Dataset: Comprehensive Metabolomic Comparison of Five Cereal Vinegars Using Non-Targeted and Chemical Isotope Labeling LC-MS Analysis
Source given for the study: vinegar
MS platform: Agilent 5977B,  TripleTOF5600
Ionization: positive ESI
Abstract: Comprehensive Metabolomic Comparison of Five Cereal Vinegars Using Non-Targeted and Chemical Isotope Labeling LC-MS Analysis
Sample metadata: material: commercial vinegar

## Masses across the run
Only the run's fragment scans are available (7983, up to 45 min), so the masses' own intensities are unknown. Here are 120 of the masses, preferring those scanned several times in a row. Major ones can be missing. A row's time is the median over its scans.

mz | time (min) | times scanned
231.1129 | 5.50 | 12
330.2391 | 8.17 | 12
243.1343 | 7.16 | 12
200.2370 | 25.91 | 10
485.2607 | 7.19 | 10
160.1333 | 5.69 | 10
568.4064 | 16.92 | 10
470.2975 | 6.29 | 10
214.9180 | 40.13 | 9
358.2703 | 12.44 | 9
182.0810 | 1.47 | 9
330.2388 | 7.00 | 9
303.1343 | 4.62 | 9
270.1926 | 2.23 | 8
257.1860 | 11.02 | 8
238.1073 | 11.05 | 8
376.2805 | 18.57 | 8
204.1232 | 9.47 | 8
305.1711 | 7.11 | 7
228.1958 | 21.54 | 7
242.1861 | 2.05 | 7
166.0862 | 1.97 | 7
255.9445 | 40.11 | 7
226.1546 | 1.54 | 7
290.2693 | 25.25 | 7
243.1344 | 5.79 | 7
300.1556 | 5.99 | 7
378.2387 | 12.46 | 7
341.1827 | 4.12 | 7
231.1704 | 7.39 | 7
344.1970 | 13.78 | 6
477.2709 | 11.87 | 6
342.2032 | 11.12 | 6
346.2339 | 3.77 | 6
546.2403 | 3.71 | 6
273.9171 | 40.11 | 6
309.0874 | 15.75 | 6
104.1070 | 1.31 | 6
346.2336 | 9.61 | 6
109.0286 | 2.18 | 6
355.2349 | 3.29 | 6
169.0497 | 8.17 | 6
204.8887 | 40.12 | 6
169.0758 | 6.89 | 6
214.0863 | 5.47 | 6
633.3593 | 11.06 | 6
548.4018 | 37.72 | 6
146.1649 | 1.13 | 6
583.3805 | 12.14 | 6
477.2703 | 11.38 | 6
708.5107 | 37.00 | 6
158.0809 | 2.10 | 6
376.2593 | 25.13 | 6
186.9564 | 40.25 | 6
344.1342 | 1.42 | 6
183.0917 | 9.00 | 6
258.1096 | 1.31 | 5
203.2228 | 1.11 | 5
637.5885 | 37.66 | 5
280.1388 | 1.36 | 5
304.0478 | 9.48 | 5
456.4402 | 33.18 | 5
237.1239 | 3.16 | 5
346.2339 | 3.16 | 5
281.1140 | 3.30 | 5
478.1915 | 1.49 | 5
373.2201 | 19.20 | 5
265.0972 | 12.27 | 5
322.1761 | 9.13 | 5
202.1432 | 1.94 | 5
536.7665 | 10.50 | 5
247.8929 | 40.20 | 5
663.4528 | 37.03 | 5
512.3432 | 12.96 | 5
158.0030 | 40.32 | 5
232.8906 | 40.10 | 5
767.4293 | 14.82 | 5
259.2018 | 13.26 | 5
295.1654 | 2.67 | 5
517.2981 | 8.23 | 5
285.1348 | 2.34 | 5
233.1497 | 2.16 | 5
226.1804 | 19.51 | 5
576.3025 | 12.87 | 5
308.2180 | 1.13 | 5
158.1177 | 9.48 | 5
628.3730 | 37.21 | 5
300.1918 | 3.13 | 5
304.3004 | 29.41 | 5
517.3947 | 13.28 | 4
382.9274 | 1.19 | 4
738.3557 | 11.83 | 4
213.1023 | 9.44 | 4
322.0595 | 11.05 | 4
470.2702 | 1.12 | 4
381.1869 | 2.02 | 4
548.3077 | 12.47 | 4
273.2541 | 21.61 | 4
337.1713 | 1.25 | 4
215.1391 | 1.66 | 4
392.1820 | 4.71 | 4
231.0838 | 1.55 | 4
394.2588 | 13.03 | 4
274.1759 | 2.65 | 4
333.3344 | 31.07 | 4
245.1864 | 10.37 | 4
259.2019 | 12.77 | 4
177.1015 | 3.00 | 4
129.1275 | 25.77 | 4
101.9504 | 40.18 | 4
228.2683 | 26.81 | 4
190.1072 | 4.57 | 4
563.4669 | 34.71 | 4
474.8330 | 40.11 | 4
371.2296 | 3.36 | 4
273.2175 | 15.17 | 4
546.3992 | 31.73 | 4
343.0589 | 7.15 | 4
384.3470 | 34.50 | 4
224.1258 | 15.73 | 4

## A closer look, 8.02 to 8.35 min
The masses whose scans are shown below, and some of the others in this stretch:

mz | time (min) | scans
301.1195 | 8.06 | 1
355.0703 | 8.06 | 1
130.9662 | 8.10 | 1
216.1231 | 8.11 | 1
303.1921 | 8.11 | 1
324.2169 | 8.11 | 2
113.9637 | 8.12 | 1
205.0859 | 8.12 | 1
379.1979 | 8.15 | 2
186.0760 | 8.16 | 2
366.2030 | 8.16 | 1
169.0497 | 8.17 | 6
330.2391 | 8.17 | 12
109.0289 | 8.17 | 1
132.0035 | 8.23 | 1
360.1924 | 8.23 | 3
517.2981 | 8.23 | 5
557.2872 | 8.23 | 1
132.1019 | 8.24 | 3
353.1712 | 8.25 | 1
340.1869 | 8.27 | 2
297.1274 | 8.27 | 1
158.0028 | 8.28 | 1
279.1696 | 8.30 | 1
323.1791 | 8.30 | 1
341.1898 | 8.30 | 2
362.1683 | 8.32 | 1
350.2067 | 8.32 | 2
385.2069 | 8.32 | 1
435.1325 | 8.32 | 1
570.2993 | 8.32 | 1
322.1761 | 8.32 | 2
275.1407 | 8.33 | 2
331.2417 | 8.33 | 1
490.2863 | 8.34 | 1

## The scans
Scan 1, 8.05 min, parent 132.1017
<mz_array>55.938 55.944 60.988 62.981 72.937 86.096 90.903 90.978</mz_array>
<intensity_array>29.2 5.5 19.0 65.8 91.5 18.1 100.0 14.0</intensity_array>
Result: Ion C6H14NO2+, likely [M+H]+ of C6H13NO2; structure open. Much of the strong signal is not assigned to this ion.

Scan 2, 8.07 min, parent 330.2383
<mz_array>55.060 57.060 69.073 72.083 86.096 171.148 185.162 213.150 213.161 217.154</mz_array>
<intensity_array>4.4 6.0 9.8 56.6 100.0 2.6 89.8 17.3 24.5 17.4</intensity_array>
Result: Ion C16H32N3O4+, likely [M+H]+ of C16H31N3O4; structure open. This scan alone may not settle the call.
Peak formulas, by exact mass:
217.154 = C10H21N2O3+
213.161 = C11H21N2O2+
213.150 = C12H21O3+
86.096 = C5H12N+
Structure candidates for C16H31N3O4 [M+H]+, most likely first:
Leu-Val-Val, CC(C)CC(N)C(=O)NC(C(=O)NC(C(=O)O)C(C)C)C(C)C: 0.33
Ile-Val-Val, CCC(C)C(N)C(=O)NC(C(=O)NC(C(=O)O)C(C)C)C(C)C: 0.07
Val-Ile-Val, CCC(C)C(NC(=O)C(N)C(C)C)C(=O)NC(C(=O)O)C(C)C: 0.05
something else: 0.55

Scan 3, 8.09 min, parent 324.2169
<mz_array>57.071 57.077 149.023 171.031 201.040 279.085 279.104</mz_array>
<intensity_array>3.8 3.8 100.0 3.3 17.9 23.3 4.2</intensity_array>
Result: Ion formula C18H30NO4+; adduct and structure open. Class: Benzene and substituted derivatives.
Peak formulas, by exact mass:
149.023 = C8H5O3+

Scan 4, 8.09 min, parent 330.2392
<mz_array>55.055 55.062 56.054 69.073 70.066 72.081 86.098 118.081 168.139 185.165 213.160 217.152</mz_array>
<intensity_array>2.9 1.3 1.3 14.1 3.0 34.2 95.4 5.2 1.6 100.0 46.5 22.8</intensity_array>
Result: Ion C16H32N3O4+, likely [M+H]+ of C16H31N3O4; structure open.
Peak formulas, by exact mass:
213.160 = C11H21N2O2+
185.165 = C10H21N2O+
72.081 = C4H10N+
Structure candidates for C16H31N3O4 [M+H]+, most likely first:
Leu-Val-Val, CC(C)CC(N)C(=O)NC(C(=O)NC(C(=O)O)C(C)C)C(C)C: 0.11
Ile-Val-Val, CCC(C)C(N)C(=O)NC(C(=O)NC(C(=O)O)C(C)C)C(C)C: 0.05
Val-Ile-Val, CCC(C)C(NC(=O)C(N)C(C)C)C(=O)NC(C(=O)O)C(C)C: 0.05
Val-Leu-Val, CC(C)CC(NC(=O)C(N)C(C)C)C(=O)NC(C(=O)O)C(C)C: 0.03
something else: 0.76

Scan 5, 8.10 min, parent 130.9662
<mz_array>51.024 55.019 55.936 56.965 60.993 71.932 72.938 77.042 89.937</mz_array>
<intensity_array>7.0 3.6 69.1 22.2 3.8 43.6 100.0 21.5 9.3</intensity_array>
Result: Likely inorganic or metal-containing ion.

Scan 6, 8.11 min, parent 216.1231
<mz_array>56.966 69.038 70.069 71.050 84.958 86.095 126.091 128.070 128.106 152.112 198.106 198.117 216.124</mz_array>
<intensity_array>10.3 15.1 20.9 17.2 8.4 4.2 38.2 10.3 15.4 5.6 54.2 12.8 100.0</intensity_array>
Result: Ion C10H18NO4+, likely [M+H]+ of C10H17NO4; structure open.

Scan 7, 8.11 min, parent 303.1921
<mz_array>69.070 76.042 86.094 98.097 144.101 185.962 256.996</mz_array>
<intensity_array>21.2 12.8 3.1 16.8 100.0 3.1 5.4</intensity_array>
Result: Ion C14H27N2O5+, likely [M+H]+ of C14H26N2O5; structure open. Class: Carboxylic acids and derivatives.
Peak formulas, by exact mass:
144.101 = C7H14NO2+
98.097 = C6H12N+
69.070 = C5H9+

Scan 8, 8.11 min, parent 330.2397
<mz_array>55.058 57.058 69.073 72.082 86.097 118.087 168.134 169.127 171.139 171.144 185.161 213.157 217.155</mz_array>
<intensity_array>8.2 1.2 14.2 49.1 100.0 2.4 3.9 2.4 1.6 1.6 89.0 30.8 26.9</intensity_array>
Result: Best ion formula, uncertain: C16H32N3O4+. This scan alone may not settle the call.

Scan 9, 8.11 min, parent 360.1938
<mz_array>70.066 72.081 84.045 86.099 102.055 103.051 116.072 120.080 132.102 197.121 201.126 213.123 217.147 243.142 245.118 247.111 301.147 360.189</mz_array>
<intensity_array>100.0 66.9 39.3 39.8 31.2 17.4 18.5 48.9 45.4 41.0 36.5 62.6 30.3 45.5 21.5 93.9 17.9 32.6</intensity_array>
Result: Best ion formula, uncertain: C19H26N3O4+. This scan alone may not settle the call.
Peak formulas, by exact mass:
360.189 = C19H26N3O4+ precursor
247.111 = C18H15O+
245.118 = C15H17O3+
217.147 = C14H19NO+•
213.123 = C10H17N2O3+
201.126 = C12H15N3+•
197.121 = C14H15N+•
132.102 = C6H14NO2+
120.080 = C8H10N+
103.051 = C3H7N2O2+
102.055 = C4H8NO2+
84.045 = C4H6NO+
72.081 = C4H10N+
70.066 = C4H8N+
Structure candidates for C19H25N3O4 [M+H]+, most likely first:
Pro-Pro-Phe, O=C(O)C(Cc1ccccc1)NC(=O)C1CCCN1C(=O)C1CCCN1: 0.45
something else: 0.55

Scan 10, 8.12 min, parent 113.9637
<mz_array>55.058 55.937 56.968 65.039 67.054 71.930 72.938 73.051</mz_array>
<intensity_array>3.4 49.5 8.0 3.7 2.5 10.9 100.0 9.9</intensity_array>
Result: Likely inorganic or metal-containing ion.

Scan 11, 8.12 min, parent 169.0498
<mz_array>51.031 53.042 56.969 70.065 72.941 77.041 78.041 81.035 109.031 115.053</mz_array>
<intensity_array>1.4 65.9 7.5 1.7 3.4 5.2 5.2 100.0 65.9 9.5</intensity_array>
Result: Ion formula C8H9O4+; adduct and structure open. Another ion of the same compound would help confirm this. Much of the strong signal is not assigned to this ion.

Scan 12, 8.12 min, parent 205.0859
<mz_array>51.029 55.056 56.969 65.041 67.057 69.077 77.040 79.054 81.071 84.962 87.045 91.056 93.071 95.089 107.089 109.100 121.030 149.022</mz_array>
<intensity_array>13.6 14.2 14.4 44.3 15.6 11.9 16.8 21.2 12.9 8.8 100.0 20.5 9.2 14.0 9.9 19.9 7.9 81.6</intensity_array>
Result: Ion formula C12H13O3+; adduct and structure open. This scan alone may not settle the call. Much of the strong signal is not assigned to this ion.

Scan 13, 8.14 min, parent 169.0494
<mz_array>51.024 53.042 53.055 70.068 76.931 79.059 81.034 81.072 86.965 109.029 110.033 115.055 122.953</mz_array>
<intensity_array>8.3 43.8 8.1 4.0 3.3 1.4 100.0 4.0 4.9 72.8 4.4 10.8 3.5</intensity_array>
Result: Ion C8H9O4+, likely [M+H]+ of C8H8O4; structure open.
Peak formulas, by exact mass:
109.029 = C6H5O2+ (loss of C2H4O2)
81.034 = C5H5O+ (loss of C3H4O3)
51.024 = C4H3+
Structure candidates for C8H8O4 [M+H]+, most likely first:
Methyl 2,5-dihydroxybenzoate, COC(=O)c1cc(O)ccc1O: 0.12
methyl 2-(5-formylfuran-2-yl)acetate, COC(=O)Cc1ccc(C=O)o1: 0.10
5-Acetoxymethyl-2-furaldehyde, CC(=O)OCc1ccc(C=O)o1: 0.10
5-(oxiran-2-yloxymethyl)furan-2-carbaldehyde, O=Cc1ccc(COC2CO2)o1: 0.08
something else: 0.60

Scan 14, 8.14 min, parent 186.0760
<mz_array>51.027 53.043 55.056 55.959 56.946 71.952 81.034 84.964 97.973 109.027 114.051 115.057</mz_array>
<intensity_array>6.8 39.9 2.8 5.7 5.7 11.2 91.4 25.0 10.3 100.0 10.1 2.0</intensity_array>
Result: Appears at about the same time as scan 13, and the two masses fit one molecule, C8H8O4, as [M+H]+ there and [M+NH4]+ here. That would make the ion C8H12NO4+.

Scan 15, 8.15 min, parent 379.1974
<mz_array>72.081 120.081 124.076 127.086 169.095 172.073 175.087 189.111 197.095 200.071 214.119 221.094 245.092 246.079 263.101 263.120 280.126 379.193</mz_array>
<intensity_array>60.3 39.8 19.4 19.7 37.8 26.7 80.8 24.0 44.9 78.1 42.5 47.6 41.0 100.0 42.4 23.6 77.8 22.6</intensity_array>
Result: [M+H]+ of C18H26N4O5; probably Val-Asn-Phe, CC(C)C(N)C(=O)NC(CC(N)=O)C(=O)NC(Cc1ccccc1)C(=O)O or a near isomer.
Peak formulas, by exact mass:
263.120 = C17H15N2O+
263.101 = C13H15N2O4+
246.079 = C16H10N2O+•
245.092 = C13H13N2O3+
221.094 = C11H13N2O3+
214.119 = C9H16N3O3+
200.071 = C12H10NO2+
175.087 = C10H11N2O+
127.086 = C6H11N2O+
124.076 = C7H10NO+
120.081 = C8H10N+
72.081 = C4H10N+

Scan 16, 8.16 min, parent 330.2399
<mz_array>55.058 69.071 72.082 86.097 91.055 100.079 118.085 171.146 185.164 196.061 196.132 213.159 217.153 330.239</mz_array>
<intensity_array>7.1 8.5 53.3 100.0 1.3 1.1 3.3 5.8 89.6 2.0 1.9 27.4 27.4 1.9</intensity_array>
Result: Best ion formula, uncertain: C16H32N3O4+. This scan alone may not settle the call.

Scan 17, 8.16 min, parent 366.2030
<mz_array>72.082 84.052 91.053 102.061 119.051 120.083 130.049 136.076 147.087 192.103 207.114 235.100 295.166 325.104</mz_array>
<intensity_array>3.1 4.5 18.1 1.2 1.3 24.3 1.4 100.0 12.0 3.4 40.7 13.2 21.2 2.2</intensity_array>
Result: [M+H]+ of C18H27N3O5; a weak lead is Ala-Tyr-Leu, CC(C)CC(NC(=O)C(Cc1ccc(O)cc1)NC(=O)C(C)N)C(=O)O or something close to it.
Peak formulas, by exact mass:
295.166 = C15H23N2O4+ (loss of C3H5NO)
235.100 = C16H13NO+•
207.114 = C11H15N2O2+
136.076 = C8H10NO+
91.053 = C7H7+

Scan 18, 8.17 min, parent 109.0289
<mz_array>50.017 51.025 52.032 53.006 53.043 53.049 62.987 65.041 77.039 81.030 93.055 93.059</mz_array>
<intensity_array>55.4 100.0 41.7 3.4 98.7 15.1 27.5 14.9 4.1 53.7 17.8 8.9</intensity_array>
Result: Ion C6H5O2+, likely [M+H]+ of C6H4O2; structure open. Much of the strong signal is not assigned to this ion.

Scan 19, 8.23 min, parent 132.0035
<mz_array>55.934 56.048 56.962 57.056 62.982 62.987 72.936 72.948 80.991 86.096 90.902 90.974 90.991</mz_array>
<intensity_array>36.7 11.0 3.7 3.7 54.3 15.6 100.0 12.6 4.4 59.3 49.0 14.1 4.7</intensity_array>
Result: Likely inorganic or metal-containing ion.

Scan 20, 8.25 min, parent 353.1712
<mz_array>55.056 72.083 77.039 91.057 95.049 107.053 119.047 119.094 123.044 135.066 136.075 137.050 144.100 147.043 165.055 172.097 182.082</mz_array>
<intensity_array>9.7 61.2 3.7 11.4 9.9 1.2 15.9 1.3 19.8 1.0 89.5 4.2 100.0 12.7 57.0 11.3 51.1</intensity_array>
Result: Ion C17H25N2O6+, likely [M+H]+ of C17H24N2O6; structure open.

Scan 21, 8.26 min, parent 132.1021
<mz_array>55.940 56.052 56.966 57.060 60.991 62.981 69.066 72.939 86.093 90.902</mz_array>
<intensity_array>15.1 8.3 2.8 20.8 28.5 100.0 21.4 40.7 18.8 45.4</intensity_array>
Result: Ion formula C6H14NO2+; adduct and structure open. This scan alone may not settle the call. Much of the strong signal is not assigned to this ion.

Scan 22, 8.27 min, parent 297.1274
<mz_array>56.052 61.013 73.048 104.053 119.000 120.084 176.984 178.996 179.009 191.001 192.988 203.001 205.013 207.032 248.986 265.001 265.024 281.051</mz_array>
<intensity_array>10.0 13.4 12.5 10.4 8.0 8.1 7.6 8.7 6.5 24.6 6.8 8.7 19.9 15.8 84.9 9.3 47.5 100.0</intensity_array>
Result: Likely siloxane background ion.

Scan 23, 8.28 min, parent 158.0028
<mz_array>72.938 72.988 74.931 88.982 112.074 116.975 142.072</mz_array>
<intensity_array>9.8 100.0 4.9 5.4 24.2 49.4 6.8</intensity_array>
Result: Likely inorganic or metal-containing ion.

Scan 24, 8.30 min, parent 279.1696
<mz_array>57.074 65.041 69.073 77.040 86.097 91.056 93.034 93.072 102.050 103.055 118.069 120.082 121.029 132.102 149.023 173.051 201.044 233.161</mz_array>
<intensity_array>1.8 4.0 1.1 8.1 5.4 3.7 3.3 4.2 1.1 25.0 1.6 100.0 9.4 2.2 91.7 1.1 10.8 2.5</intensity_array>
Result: Ion C15H23N2O3+, likely [M+H]+ of C15H22N2O3; structure open. Class: Carboxylic acids and derivatives.
Peak formulas, by exact mass:
149.023 = C8H5O3+
121.029 = C7H5O2+
120.082 = C8H10N+
103.055 = C8H7+
86.097 = C5H12N+
Structure candidates for C15H22N2O3 [M+H]+, most likely first:
H-Leu-Phe-OH, CC(C)CC(N)C(=O)NC(Cc1ccccc1)C(=O)O: 0.05
H-Phe-Leu-OH, CC(C)CC(NC(=O)C(N)Cc1ccccc1)C(=O)O: 0.05
something else: 0.90

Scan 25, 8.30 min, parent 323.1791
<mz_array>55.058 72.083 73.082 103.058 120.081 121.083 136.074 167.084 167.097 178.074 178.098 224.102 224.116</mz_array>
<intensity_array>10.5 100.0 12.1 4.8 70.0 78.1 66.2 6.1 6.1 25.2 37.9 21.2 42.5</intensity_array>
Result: Ion formula C16H24N3O4+; adduct and structure open. Class: Polypeptides. The selected precursor is its M+1 isotope peak.

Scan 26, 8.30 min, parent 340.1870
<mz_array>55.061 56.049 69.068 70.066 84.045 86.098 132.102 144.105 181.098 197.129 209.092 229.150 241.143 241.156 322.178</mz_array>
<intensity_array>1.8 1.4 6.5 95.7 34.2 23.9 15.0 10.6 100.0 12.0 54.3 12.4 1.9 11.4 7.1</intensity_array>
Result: [M+H]+ of C16H25N3O5; a weak lead is CCC(C)C(NC(=O)C1CCC(=O)N1)C(=O)N1CCCC1C(=O)O or something close to it.
Peak formulas, by exact mass:
322.178 = C16H24N3O4+ (loss of H2O)
241.156 = C12H21N2O3+ (loss of C4H5NO2)
209.092 = C10H13N2O3+
197.129 = C10H17N2O2+
181.098 = C9H13N2O2+
132.102 = C6H14NO2+
84.045 = C4H6NO+
70.066 = C4H8N+
Structure candidates for C16H25N3O5 [M+H]+, most likely first:
CCC(C)C(NC(=O)C1CCC(=O)N1)C(=O)N1CCCC1C(=O)O: 0.06
CC(C)CC(NC(=O)C1CCCN1C(=O)C1CCC(=O)N1)C(=O)O (in silico): 0.03
CCC(C)C(NC(=O)C1CCCN1C(=O)C1CCC(=O)N1)C(=O)O (in silico): 0.03
something else: 0.88

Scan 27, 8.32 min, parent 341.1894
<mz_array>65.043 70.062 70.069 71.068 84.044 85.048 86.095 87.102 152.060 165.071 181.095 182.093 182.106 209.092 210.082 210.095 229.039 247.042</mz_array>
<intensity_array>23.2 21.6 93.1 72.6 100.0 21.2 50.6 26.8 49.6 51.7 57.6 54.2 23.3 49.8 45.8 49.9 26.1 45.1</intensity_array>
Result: Ion formula C16H26N3O5+; adduct and structure open. The selected precursor is its M+1 isotope peak.

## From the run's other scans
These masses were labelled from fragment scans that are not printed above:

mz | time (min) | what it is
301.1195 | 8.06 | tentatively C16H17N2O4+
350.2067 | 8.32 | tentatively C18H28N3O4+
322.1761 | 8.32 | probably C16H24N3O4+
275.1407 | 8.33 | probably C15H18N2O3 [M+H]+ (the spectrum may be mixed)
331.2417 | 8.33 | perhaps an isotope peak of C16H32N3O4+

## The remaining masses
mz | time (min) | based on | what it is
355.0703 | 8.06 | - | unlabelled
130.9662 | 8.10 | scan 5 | probably an inorganic or metal-containing ion
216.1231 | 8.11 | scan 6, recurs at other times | probably C10H17NO4 [M+H]+ (perhaps background, or a peak's tail)
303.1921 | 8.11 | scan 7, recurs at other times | probably C14H26N2O5 [M+H]+ (perhaps background, or a peak's tail)
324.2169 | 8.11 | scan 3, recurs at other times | C18H30NO4+ (perhaps background, or a peak's tail)
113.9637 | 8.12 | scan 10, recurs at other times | probably an inorganic or metal-containing ion (perhaps background, or a peak's tail)
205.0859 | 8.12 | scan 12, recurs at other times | probably C12H13O3+ (the spectrum may be mixed) (perhaps background, or a peak's tail)
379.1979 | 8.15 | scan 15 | likely Val-Asn-Phe or an isomer, C18H26N4O5 [M+H]+
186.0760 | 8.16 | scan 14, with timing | probably [M+NH4]+ of the molecule that gives 169.0497 (C8H8O4)
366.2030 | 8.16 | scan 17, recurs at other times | tentatively Ala-Tyr-Leu or an isomer, C18H27N3O5 [M+H]+ (perhaps background, or a peak's tail)
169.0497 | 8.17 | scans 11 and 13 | probably C8H8O4 [M+H]+
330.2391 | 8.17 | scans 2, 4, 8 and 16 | probably C16H31N3O4 [M+H]+
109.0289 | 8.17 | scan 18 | probably C6H4O2 [M+H]+ (the spectrum may be mixed)
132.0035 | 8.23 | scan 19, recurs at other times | probably an inorganic or metal-containing ion (perhaps background, or a peak's tail)
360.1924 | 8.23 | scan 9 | tentatively C19H26N3O4+
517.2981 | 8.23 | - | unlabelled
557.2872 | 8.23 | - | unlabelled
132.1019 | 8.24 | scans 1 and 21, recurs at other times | probably C6H13NO2 [M+H]+ (the spectrum may be mixed) (perhaps background, or a peak's tail)
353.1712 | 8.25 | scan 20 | probably C17H24N2O6 [M+H]+
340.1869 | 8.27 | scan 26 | tentatively CCC(C)C(NC(=O)C1CCC(=O)N1)C(=O)N1CCCC1C(=O)O or an isomer, C16H25N3O5 [M+H]+
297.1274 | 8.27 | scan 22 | probably a siloxane background ion
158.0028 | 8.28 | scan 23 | probably an inorganic or metal-containing ion
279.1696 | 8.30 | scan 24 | probably C15H22N2O3 [M+H]+
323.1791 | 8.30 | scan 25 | perhaps an isotope peak of C16H24N3O4+
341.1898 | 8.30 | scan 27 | perhaps an isotope peak of C16H26N3O5+
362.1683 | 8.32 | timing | probably [M+Na]+ of the molecule that gives 340.1869 (tentatively CCC(C)C(NC(=O)C1CCC(=O)N1)C(=O)N1CCCC1C(=O)O or an isomer)
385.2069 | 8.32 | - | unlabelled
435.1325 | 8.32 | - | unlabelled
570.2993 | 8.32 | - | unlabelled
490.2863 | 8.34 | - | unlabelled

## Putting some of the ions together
- At 8.17 min, 2 masses probably come from one molecule, C8H8O4: 169.0497 [M+H]+ and 186.0760 [M+NH4]+.
- At 8.27 min, 2 masses probably come from one molecule, tentatively CCC(C)C(NC(=O)C1CCC(=O)N1)C(=O)N1CCCC1C(=O)O or an isomer (C16H25N3O5): 340.1869 [M+H]+ and 362.1683 [M+Na]+.